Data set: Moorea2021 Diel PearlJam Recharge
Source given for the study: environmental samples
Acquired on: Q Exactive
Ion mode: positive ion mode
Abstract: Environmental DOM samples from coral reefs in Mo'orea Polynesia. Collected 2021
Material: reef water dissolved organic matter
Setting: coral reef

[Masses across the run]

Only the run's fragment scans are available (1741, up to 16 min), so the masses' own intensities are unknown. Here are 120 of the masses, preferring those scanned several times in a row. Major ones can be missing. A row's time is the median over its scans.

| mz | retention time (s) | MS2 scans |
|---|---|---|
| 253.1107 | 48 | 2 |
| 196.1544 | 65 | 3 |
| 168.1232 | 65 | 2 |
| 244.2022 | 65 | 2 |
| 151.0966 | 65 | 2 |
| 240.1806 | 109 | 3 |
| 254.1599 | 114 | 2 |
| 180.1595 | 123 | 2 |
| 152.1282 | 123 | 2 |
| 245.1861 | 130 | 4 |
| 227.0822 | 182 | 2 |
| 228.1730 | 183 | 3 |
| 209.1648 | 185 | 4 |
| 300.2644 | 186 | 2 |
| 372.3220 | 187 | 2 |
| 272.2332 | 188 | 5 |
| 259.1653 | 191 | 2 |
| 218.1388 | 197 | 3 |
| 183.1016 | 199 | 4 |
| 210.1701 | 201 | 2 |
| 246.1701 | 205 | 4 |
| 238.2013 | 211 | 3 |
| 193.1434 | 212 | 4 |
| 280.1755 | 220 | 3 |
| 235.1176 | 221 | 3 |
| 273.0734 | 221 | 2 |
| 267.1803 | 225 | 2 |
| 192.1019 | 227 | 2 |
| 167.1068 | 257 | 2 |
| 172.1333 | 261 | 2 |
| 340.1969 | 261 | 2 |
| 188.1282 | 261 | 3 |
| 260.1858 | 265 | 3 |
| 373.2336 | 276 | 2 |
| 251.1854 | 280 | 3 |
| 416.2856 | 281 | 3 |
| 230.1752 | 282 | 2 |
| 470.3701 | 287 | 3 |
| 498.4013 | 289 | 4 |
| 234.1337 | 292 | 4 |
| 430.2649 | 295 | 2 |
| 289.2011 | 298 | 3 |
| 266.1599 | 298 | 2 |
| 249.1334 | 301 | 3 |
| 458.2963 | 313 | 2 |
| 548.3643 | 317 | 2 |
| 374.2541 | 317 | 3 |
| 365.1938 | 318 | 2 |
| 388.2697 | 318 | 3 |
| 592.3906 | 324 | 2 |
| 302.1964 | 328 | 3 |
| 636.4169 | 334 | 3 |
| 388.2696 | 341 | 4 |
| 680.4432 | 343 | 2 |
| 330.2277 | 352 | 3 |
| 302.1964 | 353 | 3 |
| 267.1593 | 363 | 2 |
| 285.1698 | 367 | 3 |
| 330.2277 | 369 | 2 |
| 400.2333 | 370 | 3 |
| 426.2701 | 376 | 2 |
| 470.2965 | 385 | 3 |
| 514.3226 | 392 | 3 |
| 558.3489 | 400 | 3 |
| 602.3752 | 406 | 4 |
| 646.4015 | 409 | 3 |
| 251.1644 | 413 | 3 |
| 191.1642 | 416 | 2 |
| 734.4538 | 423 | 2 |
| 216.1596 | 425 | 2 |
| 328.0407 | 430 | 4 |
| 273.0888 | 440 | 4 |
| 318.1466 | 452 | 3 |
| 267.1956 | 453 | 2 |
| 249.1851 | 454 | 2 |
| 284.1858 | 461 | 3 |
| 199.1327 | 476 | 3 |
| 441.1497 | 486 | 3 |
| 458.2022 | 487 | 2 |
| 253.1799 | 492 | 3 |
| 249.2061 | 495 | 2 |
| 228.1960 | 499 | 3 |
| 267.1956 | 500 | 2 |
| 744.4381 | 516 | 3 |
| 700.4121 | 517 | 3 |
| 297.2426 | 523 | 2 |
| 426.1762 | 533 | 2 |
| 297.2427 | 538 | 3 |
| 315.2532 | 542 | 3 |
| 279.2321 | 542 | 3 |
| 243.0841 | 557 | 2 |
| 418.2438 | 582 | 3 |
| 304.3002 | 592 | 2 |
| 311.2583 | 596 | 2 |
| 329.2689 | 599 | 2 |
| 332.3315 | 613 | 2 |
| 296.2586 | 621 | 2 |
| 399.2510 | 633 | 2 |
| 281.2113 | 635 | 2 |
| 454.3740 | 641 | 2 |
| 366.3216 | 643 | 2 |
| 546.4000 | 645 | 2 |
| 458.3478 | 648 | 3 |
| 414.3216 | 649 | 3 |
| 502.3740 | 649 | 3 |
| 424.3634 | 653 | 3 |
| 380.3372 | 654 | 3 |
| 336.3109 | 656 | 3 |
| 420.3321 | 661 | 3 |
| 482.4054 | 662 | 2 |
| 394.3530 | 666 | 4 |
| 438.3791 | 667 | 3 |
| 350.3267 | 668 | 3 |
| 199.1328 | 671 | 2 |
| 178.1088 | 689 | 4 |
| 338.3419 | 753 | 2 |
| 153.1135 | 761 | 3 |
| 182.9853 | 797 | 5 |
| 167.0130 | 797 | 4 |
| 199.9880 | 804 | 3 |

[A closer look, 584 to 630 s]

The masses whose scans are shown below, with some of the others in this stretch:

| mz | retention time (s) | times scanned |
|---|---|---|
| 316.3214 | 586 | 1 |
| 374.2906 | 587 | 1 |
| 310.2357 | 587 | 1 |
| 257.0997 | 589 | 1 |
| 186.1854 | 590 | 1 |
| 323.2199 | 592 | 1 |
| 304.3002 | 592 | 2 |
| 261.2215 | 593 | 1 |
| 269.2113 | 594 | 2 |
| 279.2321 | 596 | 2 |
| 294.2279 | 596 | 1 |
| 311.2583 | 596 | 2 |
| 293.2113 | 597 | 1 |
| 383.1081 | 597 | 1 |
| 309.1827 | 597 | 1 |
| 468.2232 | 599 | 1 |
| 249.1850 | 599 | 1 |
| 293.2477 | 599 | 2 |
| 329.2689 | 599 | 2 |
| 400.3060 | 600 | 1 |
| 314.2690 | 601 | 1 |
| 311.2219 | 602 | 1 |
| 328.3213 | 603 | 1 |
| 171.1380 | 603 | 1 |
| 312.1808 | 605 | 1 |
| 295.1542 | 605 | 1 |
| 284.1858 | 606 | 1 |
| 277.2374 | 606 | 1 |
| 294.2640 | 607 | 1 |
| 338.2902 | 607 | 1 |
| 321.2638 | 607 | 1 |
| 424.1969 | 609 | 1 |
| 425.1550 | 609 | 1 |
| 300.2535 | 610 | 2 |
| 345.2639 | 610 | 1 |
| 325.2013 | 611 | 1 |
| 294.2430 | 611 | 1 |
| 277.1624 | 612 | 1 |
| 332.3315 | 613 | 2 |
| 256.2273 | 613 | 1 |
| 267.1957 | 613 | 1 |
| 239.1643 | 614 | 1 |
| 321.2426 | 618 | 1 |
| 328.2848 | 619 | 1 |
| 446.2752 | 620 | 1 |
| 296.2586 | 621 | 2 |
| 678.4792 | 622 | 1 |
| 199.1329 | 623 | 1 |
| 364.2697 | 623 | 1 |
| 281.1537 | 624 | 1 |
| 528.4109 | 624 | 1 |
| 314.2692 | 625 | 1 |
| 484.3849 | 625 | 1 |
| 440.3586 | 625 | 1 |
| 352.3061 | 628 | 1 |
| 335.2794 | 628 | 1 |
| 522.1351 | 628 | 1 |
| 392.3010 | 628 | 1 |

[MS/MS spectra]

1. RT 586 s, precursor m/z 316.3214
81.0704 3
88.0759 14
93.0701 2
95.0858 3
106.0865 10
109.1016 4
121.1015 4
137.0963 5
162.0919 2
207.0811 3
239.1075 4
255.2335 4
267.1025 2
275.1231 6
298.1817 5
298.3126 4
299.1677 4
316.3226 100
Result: Best ion formula, uncertain: C19H42NO2+.

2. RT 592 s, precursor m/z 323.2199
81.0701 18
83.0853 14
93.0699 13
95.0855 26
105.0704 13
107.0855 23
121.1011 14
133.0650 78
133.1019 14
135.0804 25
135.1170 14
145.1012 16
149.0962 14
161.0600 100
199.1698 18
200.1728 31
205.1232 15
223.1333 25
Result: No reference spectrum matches. Formula: undetermined. Small ions: 149.0962 C10H13O+, 145.1012 C11H13+, 135.1170 C10H15+, 135.0804 C9H11O+, 121.1011 C9H13+, 107.0855 C8H11+, 105.0704 C8H9+, 95.0855 C7H11+, 93.0699 C7H9+, 83.0853 C6H11+, 81.0701 C6H9+.

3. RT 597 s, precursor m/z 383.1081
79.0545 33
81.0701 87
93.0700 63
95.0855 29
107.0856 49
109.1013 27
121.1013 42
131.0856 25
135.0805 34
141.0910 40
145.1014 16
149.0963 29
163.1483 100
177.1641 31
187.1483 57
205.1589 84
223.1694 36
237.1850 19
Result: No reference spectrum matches. Formula candidates: C18H24O5PS+ 0.19. Small ions: 163.1483 C12H19+, 149.0963 C10H13O+, 145.1014 C11H13+, 141.0910 C8H13O2+, 135.0805 C9H11O+, 131.0856 C10H11+, 121.1013 C9H13+, 109.1013 C8H13+, 107.0856 C8H11+, 95.0855 C7H11+, 93.0700 C7H9+, 81.0701 C6H9+, 79.0545 C6H7+.

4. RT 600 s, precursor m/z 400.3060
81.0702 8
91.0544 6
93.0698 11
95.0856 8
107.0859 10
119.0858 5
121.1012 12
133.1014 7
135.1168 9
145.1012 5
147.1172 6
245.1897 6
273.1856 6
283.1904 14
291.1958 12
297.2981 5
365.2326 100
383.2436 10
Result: Best ion formula, uncertain: C22H42NO5+. Another ion of the same compound would help confirm this. Much of the strong signal is not assigned to this ion.

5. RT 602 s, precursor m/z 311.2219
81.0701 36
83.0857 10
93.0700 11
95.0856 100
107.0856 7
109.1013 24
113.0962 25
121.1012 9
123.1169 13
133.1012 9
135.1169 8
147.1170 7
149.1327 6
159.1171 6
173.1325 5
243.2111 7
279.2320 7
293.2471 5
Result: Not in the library, but it fragments like 8-hydroxy-8-(3-octyloxiran-2-yl)octanoic acid (CCCCCCCCC1OC1C(O)CCCCCCC(=O)O) offset by -4.0313 = -H4. So [M+H]+ of C18H30O4. Treat the relationship as a lead only.
Peak assignments:
  159.1171 C12H15+
  149.1327 C11H17+
  147.1170 C11H15+
  135.1169 C10H15+
  133.1012 C10H13+
  123.1169 C9H15+
  121.1012 C9H13+
  109.1013 C8H13+
  107.0856 C8H11+
  95.0856 C7H11+
  93.0700 C7H9+
  83.0857 C6H11+
  81.0701 C6H9+

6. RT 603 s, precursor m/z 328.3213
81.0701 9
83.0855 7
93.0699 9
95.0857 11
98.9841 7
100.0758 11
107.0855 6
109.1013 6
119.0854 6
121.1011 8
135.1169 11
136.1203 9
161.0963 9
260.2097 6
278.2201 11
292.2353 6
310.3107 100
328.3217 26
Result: C20H42NO2+; most likely C20H41NO2 as [M+H]+. No structure assigned. (p = 0.84).
Peak assignments:
  328.3217 C20H42NO2+ (precursor)
  310.3107 C20H40NO+
  135.1169 C10H15+
  121.1011 C9H13+
  119.0854 C9H11+
  109.1013 C8H13+
  107.0855 C8H11+
  100.0758 C5H10NO+
  95.0857 C7H11+
  93.0699 C7H9+
  83.0855 C6H11+
  81.0701 C6H9+

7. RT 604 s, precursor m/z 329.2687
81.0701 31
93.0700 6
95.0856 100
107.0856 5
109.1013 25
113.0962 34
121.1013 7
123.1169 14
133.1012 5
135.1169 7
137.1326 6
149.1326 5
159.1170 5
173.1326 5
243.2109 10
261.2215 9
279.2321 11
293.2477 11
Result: A weak lead: FA 18:1;O2 methyl ester, C19H36O4, [M+H]+. (p = 0.68).
Peak assignments:
  293.2477 C19H33O2+
  279.2321 C18H31O2+
  261.2215 C18H29O+
  243.2109 C18H27+
  173.1326 C13H17+
  159.1170 C12H15+
  149.1326 C11H17+
  137.1326 C10H17+
  135.1169 C10H15+
  133.1012 C10H13+
  123.1169 C9H15+
  121.1013 C9H13+
  113.0962 C7H13O+
  109.1013 C8H13+
  107.0856 C8H11+
  95.0856 C7H11+
  93.0700 C7H9+
  81.0701 C6H9+

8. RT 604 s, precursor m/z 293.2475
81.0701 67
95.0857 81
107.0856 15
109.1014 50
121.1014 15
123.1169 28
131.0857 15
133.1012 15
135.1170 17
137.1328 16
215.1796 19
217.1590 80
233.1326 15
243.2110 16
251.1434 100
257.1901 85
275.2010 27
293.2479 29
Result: Comes out with scan 7, and together they fit one molecule, C19H36O4, as [M+H]+ there and [M+H-2H2O]+ here. That would make the ion C19H33O2+.
Peak assignments:
  293.2479 C19H33O2+ (precursor)
  243.2110 C18H27+
  215.1796 C16H23+
  137.1328 C10H17+
  135.1170 C10H15+
  133.1012 C10H13+
  131.0857 C10H11+
  123.1169 C9H15+
  121.1014 C9H13+
  109.1014 C8H13+
  107.0856 C8H11+
  95.0857 C7H11+
  81.0701 C6H9+

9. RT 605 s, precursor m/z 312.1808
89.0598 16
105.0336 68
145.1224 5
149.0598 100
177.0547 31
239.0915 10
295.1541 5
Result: Composition C16H26NO5+; not identified further. (p = 1.00). Likely class: Benzene and substituted derivatives.
Peak assignments:
  295.1541 C16H23O5+
  239.0915 C12H15O5+
  149.0598 C9H9O2+
  145.1224 C8H17O2+
  105.0336 C7H5O+
  89.0598 C4H9O2+

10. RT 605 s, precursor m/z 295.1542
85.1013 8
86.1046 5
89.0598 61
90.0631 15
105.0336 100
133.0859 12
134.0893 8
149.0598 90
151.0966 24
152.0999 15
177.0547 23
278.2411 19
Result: Tentatively 2-(2-butoxyethoxy)ethyl 2-oxo-2-phenylacetate, CCCCOCCOCCOC(=O)C(=O)c1ccccc1 or a related isomer (C16H22O5, [M+H]+). (p = 0.51). Likely class: Benzene and substituted derivatives.
Peak assignments:
  177.0547 C10H9O3+
  151.0966 C6H15O4+
  149.0598 C9H9O2+
  133.0859 C6H13O3+
  105.0336 C7H5O+
  89.0598 C4H9O2+
  85.1013 C6H13+
Ranked candidates for C16H22O5 [M+H]+:
  2-(2-butoxyethoxy)ethyl 2-oxo-2-phenylacetate, CCCCOCCOCCOC(=O)C(=O)c1ccccc1 (35%)
  other (65%)

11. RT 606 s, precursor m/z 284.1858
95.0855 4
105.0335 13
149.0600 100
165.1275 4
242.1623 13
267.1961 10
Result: C15H26NO4+; most likely C15H22O4 as [M+NH4]+. No structure assigned. (p = 0.97). Likely class: Benzene and substituted derivatives.
Peak assignments:
  165.1275 C11H17O+
  149.0600 C9H9O2+
  105.0335 C7H5O+
  95.0855 C7H11+
Ranked candidates for C15H22O4 [M+NH4]+:
  2-(2-butoxyethoxy)ethyl benzoate, CCCCOCCOCCOC(=O)c1ccccc1 (47%)
  other (53%)

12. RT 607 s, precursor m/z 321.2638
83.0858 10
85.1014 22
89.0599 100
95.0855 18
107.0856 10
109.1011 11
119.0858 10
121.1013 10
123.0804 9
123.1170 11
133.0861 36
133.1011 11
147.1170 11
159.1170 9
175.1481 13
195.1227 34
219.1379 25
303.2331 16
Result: C17H37O5+; most likely C17H36O5 as [M+H]+. No structure assigned. (p = 0.96). Likely class: Organooxygen compounds.
Peak assignments:
  195.1227 C8H19O5+
  175.1481 C13H19+
  159.1170 C12H15+
  147.1170 C11H15+
  133.1011 C10H13+
  123.1170 C9H15+
  123.0804 C8H11O+
  121.1013 C9H13+
  119.0858 C9H11+
  109.1011 C8H13+
  107.0856 C8H11+
  95.0855 C7H11+
  85.1014 C6H13+
  83.0858 C6H11+
Ranked candidates for C17H36O5 [M+H]+:
  2-[2-[2-(2-nonoxyethoxy)ethoxy]ethoxy]ethanol, CCCCCCCCCOCCOCCOCCOCCO (19%)
  other (81%)

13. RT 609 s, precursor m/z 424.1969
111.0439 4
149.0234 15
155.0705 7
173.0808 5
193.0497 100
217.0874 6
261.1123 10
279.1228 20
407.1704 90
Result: C21H30NO8+; most likely C21H26O8 as [M+NH4]+. No structure assigned. (p = 0.98). Likely class: Carboxylic acids and derivatives.
Peak assignments:
  407.1704 C21H27O8+
  279.1228 C15H19O5+
  261.1123 C15H17O4+
  193.0497 C10H9O4+
  173.0808 C8H13O4+
  155.0705 C8H11O3+
  149.0234 C8H5O3+
  111.0439 C6H7O2+

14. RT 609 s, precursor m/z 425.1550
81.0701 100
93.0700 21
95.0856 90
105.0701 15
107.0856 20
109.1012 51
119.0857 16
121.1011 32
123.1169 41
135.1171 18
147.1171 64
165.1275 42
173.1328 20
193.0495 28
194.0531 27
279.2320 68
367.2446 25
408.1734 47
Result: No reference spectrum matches. Formula: undetermined. Small ions: 173.1328 C13H17+, 165.1275 C11H17O+, 147.1171 C11H15+, 135.1171 C10H15+, 123.1169 C9H15+, 121.1011 C9H13+, 119.0857 C9H11+, 109.1012 C8H13+, 107.0856 C8H11+, 105.0701 C8H9+, 95.0856 C7H11+, 93.0700 C7H9+, 81.0701 C6H9+.

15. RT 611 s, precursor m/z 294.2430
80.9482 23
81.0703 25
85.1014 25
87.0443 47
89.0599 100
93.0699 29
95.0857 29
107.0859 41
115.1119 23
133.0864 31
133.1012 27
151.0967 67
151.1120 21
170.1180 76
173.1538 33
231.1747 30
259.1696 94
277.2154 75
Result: Composition C18H32NO2+; not identified further. (p = 1.00).
Peak assignments:
  231.1747 C16H23O+
  173.1538 C10H21O2+
  170.1180 C9H16NO2+
  151.1120 C10H15O+
  133.1012 C10H13+
  115.1119 C7H15O+
  107.0859 C8H11+
  95.0857 C7H11+
  93.0699 C7H9+
  87.0443 C4H7O2+
  85.1014 C6H13+
  81.0703 C6H9+

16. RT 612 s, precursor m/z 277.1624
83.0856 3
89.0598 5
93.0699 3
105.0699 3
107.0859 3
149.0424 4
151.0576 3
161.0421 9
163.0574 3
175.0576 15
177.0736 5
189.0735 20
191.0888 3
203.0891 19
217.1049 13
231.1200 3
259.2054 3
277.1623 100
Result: Composition C17H25OS+; not identified further. (p = 0.91).
Peak assignments:
  277.1623 C17H25OS+ (precursor)
  231.1200 C15H19S+
  217.1049 C14H17S+
  203.0891 C13H15S+
  191.0888 C12H15S+
  189.0735 C12H13S+
  177.0736 C11H13S+
  175.0576 C11H11S+
  163.0574 C10H11S+
  161.0421 C10H9S+
  151.0576 C9H11S+
  149.0424 C9H9S+
  107.0859 C8H11+
  105.0699 C8H9+
  93.0699 C7H9+
  83.0856 C6H11+

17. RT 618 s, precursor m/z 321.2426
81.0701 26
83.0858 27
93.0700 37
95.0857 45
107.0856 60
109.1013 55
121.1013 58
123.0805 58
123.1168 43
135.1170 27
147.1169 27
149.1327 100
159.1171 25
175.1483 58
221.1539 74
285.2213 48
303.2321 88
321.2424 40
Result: C20H33O3+; most likely C20H32O3 as [M+H]+. No structure assigned. (p = 0.82).
Peak assignments:
  321.2424 C20H33O3+ (precursor)
  303.2321 C20H31O2+
  285.2213 C20H29O+
  221.1539 C14H21O2+
  175.1483 C13H19+
  159.1171 C12H15+
  149.1327 C11H17+
  147.1169 C11H15+
  135.1170 C10H15+
  123.1168 C9H15+
  123.0805 C8H11O+
  121.1013 C9H13+
  109.1013 C8H13+
  107.0856 C8H11+
  95.0857 C7H11+
  93.0700 C7H9+
  83.0858 C6H11+
  81.0701 C6H9+

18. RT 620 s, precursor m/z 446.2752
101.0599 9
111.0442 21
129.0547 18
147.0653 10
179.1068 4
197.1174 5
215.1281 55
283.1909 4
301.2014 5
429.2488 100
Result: Composition C22H40NO8+; not identified further. (p = 1.00).
Peak assignments:
  429.2488 C22H37O8+
  301.2014 C16H29O5+
  283.1909 C16H27O4+
  215.1281 C11H19O4+
  197.1174 C11H17O3+
  179.1068 C11H15O2+
  147.0653 C6H11O4+
  129.0547 C6H9O3+
  111.0442 C6H7O2+
  101.0599 C5H9O2+

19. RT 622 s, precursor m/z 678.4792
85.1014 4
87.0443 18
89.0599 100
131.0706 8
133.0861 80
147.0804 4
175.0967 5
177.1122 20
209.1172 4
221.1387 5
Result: C35H68NO11+; most likely C35H64O11 as [M+NH4]+. No structure assigned. (p = 0.96).
Peak assignments:
  221.1387 C10H21O5+
  209.1172 C12H17O3+
  177.1122 C8H17O4+
  175.0967 C8H15O4+
  147.0804 C10H11O+
  133.0861 C6H13O3+
  131.0706 C6H11O3+
  89.0599 C4H9O2+
  87.0443 C4H7O2+
  85.1014 C6H13+
Ranked candidates for C35H64O11 [M+NH4]+:
  CCCCCCCCCc1ccc(OCCOCCOCCOCCOCCOCCOCCOCCOCCOCCO)cc1 (49%)
  CCCCCCC(C)(C)c1ccc(OCCOCCOCCOCCOCCOCCOCCOCCOCCOCCO)cc1 (6%)
  CCCCCCCCCc1ccccc1OCCOCCOCCOCCOCCOCCOCCOCCOCCOCCO (4%)
  CC(C)C(C)CC(C)(C)c1ccc(OCCOCCOCCOCCOCCOCCOCCOCCOCCOCCO)cc1 (4%)
  other (37%)

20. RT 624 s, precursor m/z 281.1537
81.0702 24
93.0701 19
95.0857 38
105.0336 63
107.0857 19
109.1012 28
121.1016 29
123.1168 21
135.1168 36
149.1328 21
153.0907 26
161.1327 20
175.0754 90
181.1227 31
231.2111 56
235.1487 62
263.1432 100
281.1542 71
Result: Composition C19H21O2+; not identified further. (p = 0.99).
Peak assignments:
  281.1542 C19H21O2+ (precursor)
  263.1432 C19H19O+
  235.1487 C18H19+
  181.1227 C11H17O2+
  175.0754 C11H11O2+
  161.1327 C12H17+
  153.0907 C9H13O2+
  149.1328 C11H17+
  135.1168 C10H15+
  123.1168 C9H15+
  121.1016 C9H13+
  109.1012 C8H13+
  107.0857 C8H11+
  105.0336 C7H5O+
  95.0857 C7H11+
  93.0701 C7H9+
  81.0702 C6H9+

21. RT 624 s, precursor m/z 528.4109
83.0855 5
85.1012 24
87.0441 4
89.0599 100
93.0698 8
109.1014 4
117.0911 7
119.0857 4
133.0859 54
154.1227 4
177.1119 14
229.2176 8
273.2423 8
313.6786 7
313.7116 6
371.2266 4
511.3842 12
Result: C26H58NO9+; most likely C26H54O9 as [M+NH4]+. No structure assigned. (p = 0.97). Likely class: Organooxygen compounds.
Peak assignments:
  511.3842 C26H55O9+
  371.2266 C16H35O9+
  273.2423 C16H33O3+
  177.1119 C8H17O4+
  154.1227 C9H16NO+
  133.0859 C6H13O3+
  119.0857 C9H11+
  117.0911 C6H13O2+
  109.1014 C8H13+
  93.0698 C7H9+
  89.0599 C4H9O2+
  87.0441 C4H7O2+
  85.1012 C6H13+
  83.0855 C6H11+
Ranked candidates for C26H54O9 [M+NH4]+:
  CCCCCCCCCCOCCOCCOCCOCCOCCOCCOCCOCCO (46%)
  CC(C)CCCCCCCOCCOCCOCCOCCOCCOCCOCCOCCO (5%)
  other (49%)

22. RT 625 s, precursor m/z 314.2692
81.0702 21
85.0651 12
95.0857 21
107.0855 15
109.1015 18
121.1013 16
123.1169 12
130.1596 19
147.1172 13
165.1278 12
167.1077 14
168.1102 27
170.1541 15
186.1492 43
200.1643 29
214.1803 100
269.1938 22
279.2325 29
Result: Composition C18H36NO3+; not identified further. (p = 1.00).
Peak assignments:
  279.2325 C18H31O2+
  214.1803 C12H24NO2+
  200.1643 C11H22NO2+
  186.1492 C10H20NO2+
  170.1541 C10H20NO+
  167.1077 C10H15O2+
  165.1278 C11H17O+
  147.1172 C11H15+
  123.1169 C9H15+
  121.1013 C9H13+
  109.1015 C8H13+
  107.0855 C8H11+
  95.0857 C7H11+
  85.0651 C5H9O+
  81.0702 C6H9+

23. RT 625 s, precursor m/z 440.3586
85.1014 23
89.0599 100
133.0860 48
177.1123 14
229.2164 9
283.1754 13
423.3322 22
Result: C22H50NO7+; most likely C22H46O7 as [M+NH4]+. No structure assigned. (p = 1.00). Likely class: Organooxygen compounds.
Peak assignments:
  423.3322 C22H47O7+
  283.1754 C12H27O7+
  229.2164 C14H29O2+
  177.1123 C8H17O4+
  133.0860 C6H13O3+
  89.0599 C4H9O2+
  85.1014 C6H13+
Ranked candidates for C22H46O7 [M+NH4]+:
  CCCCCCCCCCOCCOCCOCCOCCOCCOCCO (45%)
  CC(C)CCCCCCCOCCOCCOCCOCCOCCOCCO (6%)
  other (49%)

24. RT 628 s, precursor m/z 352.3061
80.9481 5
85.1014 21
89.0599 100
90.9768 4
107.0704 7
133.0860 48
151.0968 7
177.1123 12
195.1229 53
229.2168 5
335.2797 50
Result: C18H42NO5+; most likely C18H38O5 as [M+NH4]+. No structure assigned. (p = 0.99). Likely class: Organooxygen compounds.
Peak assignments:
  335.2797 C18H39O5+
  195.1229 C8H19O5+
  151.0968 C6H15O4+
  107.0704 C4H11O3+
  85.1014 C6H13+
Ranked candidates for C18H38O5 [M+NH4]+:
  2-[2-[2-(2-decoxyethoxy)ethoxy]ethoxy]ethanol, CCCCCCCCCCOCCOCCOCCOCCO (37%)
  2-[2-[2-[2-(8-methylnonoxy)ethoxy]ethoxy]ethoxy]ethanol, CC(C)CCCCCCCOCCOCCOCCOCCO (5%)
  other (58%)

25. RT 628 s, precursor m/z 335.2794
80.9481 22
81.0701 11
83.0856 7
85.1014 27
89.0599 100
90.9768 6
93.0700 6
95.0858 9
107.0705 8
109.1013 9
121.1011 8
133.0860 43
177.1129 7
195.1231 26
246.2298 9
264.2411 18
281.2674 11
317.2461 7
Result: Appears at about the same time as scan 24, and the two masses fit one molecule, C18H38O5, as [M+NH4]+ there and [M+H]+ here. The ion is then C18H39O5+.
Peak assignments:
  195.1231 C8H19O5+
  121.1011 C9H13+
  109.1013 C8H13+
  107.0705 C4H11O3+
  95.0858 C7H11+
  93.0700 C7H9+
  85.1014 C6H13+
  83.0856 C6H11+
  81.0701 C6H9+

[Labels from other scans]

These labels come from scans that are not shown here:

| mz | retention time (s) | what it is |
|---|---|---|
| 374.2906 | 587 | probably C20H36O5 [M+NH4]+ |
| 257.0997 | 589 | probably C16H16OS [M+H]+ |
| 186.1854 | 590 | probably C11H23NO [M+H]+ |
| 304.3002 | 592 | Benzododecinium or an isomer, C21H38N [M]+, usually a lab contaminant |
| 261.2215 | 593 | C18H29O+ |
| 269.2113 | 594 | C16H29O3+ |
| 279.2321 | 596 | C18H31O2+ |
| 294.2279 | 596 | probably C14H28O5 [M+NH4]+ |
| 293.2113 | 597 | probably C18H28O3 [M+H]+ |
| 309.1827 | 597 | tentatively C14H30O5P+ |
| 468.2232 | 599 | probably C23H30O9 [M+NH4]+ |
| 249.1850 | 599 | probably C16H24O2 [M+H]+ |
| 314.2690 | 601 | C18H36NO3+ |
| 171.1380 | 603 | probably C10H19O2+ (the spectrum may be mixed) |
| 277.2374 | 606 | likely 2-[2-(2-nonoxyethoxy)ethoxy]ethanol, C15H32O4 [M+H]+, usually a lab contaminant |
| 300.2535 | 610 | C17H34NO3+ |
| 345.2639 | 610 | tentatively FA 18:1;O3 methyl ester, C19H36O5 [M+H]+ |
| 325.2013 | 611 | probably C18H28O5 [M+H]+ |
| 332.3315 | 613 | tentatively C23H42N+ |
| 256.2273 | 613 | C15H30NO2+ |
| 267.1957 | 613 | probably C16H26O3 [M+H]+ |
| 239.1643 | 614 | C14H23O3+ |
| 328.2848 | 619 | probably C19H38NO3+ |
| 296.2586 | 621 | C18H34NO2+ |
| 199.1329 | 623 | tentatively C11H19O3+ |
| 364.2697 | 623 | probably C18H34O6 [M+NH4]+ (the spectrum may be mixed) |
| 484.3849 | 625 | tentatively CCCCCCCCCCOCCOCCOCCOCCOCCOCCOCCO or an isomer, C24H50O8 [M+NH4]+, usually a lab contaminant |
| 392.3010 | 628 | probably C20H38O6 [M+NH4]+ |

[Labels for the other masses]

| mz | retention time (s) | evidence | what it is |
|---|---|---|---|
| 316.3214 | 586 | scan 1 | tentatively C19H42NO2+ |
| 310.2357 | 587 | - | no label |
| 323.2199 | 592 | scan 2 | no label |
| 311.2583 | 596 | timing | probably [M+H-H2O]+ of the molecule that gives 329.2689 (tentatively FA 18:1;O2 methyl ester) |
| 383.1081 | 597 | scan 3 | no label |
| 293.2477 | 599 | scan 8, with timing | probably [M+H-2H2O]+ of the molecule that gives 329.2689 (tentatively FA 18:1;O2 methyl ester) |
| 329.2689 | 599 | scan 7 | tentatively FA 18:1;O2 methyl ester, C19H36O4 [M+H]+ |
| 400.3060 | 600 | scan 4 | tentatively C22H42NO5+ (the spectrum may be mixed) |
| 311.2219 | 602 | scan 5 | probably C18H30O4 [M+H]+ |
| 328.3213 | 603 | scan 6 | probably C20H41NO2 [M+H]+ |
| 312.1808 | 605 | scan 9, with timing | probably [M+NH4]+ of the molecule that gives 295.1542 (C16H22O5) |
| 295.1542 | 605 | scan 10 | tentatively 2-(2-butoxyethoxy)ethyl 2-oxo-2-phenylacetate or an isomer, C16H22O5 [M+H]+ |
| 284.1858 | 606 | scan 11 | probably C15H22O4 [M+NH4]+ |
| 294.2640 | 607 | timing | probably [M+NH4]+ of the molecule that gives 277.2374 (likely 2-[2-(2-nonoxyethoxy)ethoxy]ethanol), usually a lab contaminant |
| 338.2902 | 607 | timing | probably [M+NH4]+ of the molecule that gives 321.2638 (C17H36O5) |
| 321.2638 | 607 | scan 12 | probably C17H36O5 [M+H]+ |
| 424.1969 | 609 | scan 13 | probably C21H26O8 [M+NH4]+ |
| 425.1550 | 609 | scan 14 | no label |
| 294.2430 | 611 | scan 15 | C18H32NO2+ |
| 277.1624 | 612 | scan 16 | C17H25OS+ |
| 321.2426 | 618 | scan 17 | probably C20H32O3 [M+H]+ |
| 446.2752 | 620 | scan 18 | C22H40NO8+ |
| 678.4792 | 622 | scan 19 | probably C35H64O11 [M+NH4]+, in a PEG-type series, so probably a contaminant |
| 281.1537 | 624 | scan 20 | C19H21O2+ |
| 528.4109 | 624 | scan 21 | probably C26H54O9 [M+NH4]+, in a PEG-type series, so probably a contaminant |
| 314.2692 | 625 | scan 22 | C18H36NO3+ |
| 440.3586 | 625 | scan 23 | probably C22H46O7 [M+NH4]+, in a PEG-type series, so probably a contaminant |
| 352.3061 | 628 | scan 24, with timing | probably [M+NH4]+ of the molecule that gives 335.2794 (C18H38O5) |
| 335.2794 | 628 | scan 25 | probably C18H38O5 [M+H]+ |
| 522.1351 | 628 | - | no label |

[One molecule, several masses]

- At 599 s, 3 masses probably come from one molecule, tentatively FA 18:1;O2 methyl ester (C19H36O4): 329.2689 [M+H]+, 311.2583 [M+H-H2O]+ and 293.2477 [M+H-2H2O]+.
- At 605 s, 2 masses probably come from one molecule, tentatively 2-(2-butoxyethoxy)ethyl 2-oxo-2-phenylacetate or an isomer (C16H22O5): 295.1542 [M+H]+ and 312.1808 [M+NH4]+.
- At 606 s, 2 masses probably come from one molecule, likely 2-[2-(2-nonoxyethoxy)ethoxy]ethanol (C15H32O4), usually a lab contaminant: 277.2374 [M+H]+ and 294.2640 [M+NH4]+.
- At 607 s, 2 masses probably come from one molecule, C17H36O5: 321.2638 [M+H]+ and 338.2902 [M+NH4]+.
- At 628 s, 2 masses probably come from one molecule, C18H38O5: 335.2794 [M+H]+ and 352.3061 [M+NH4]+.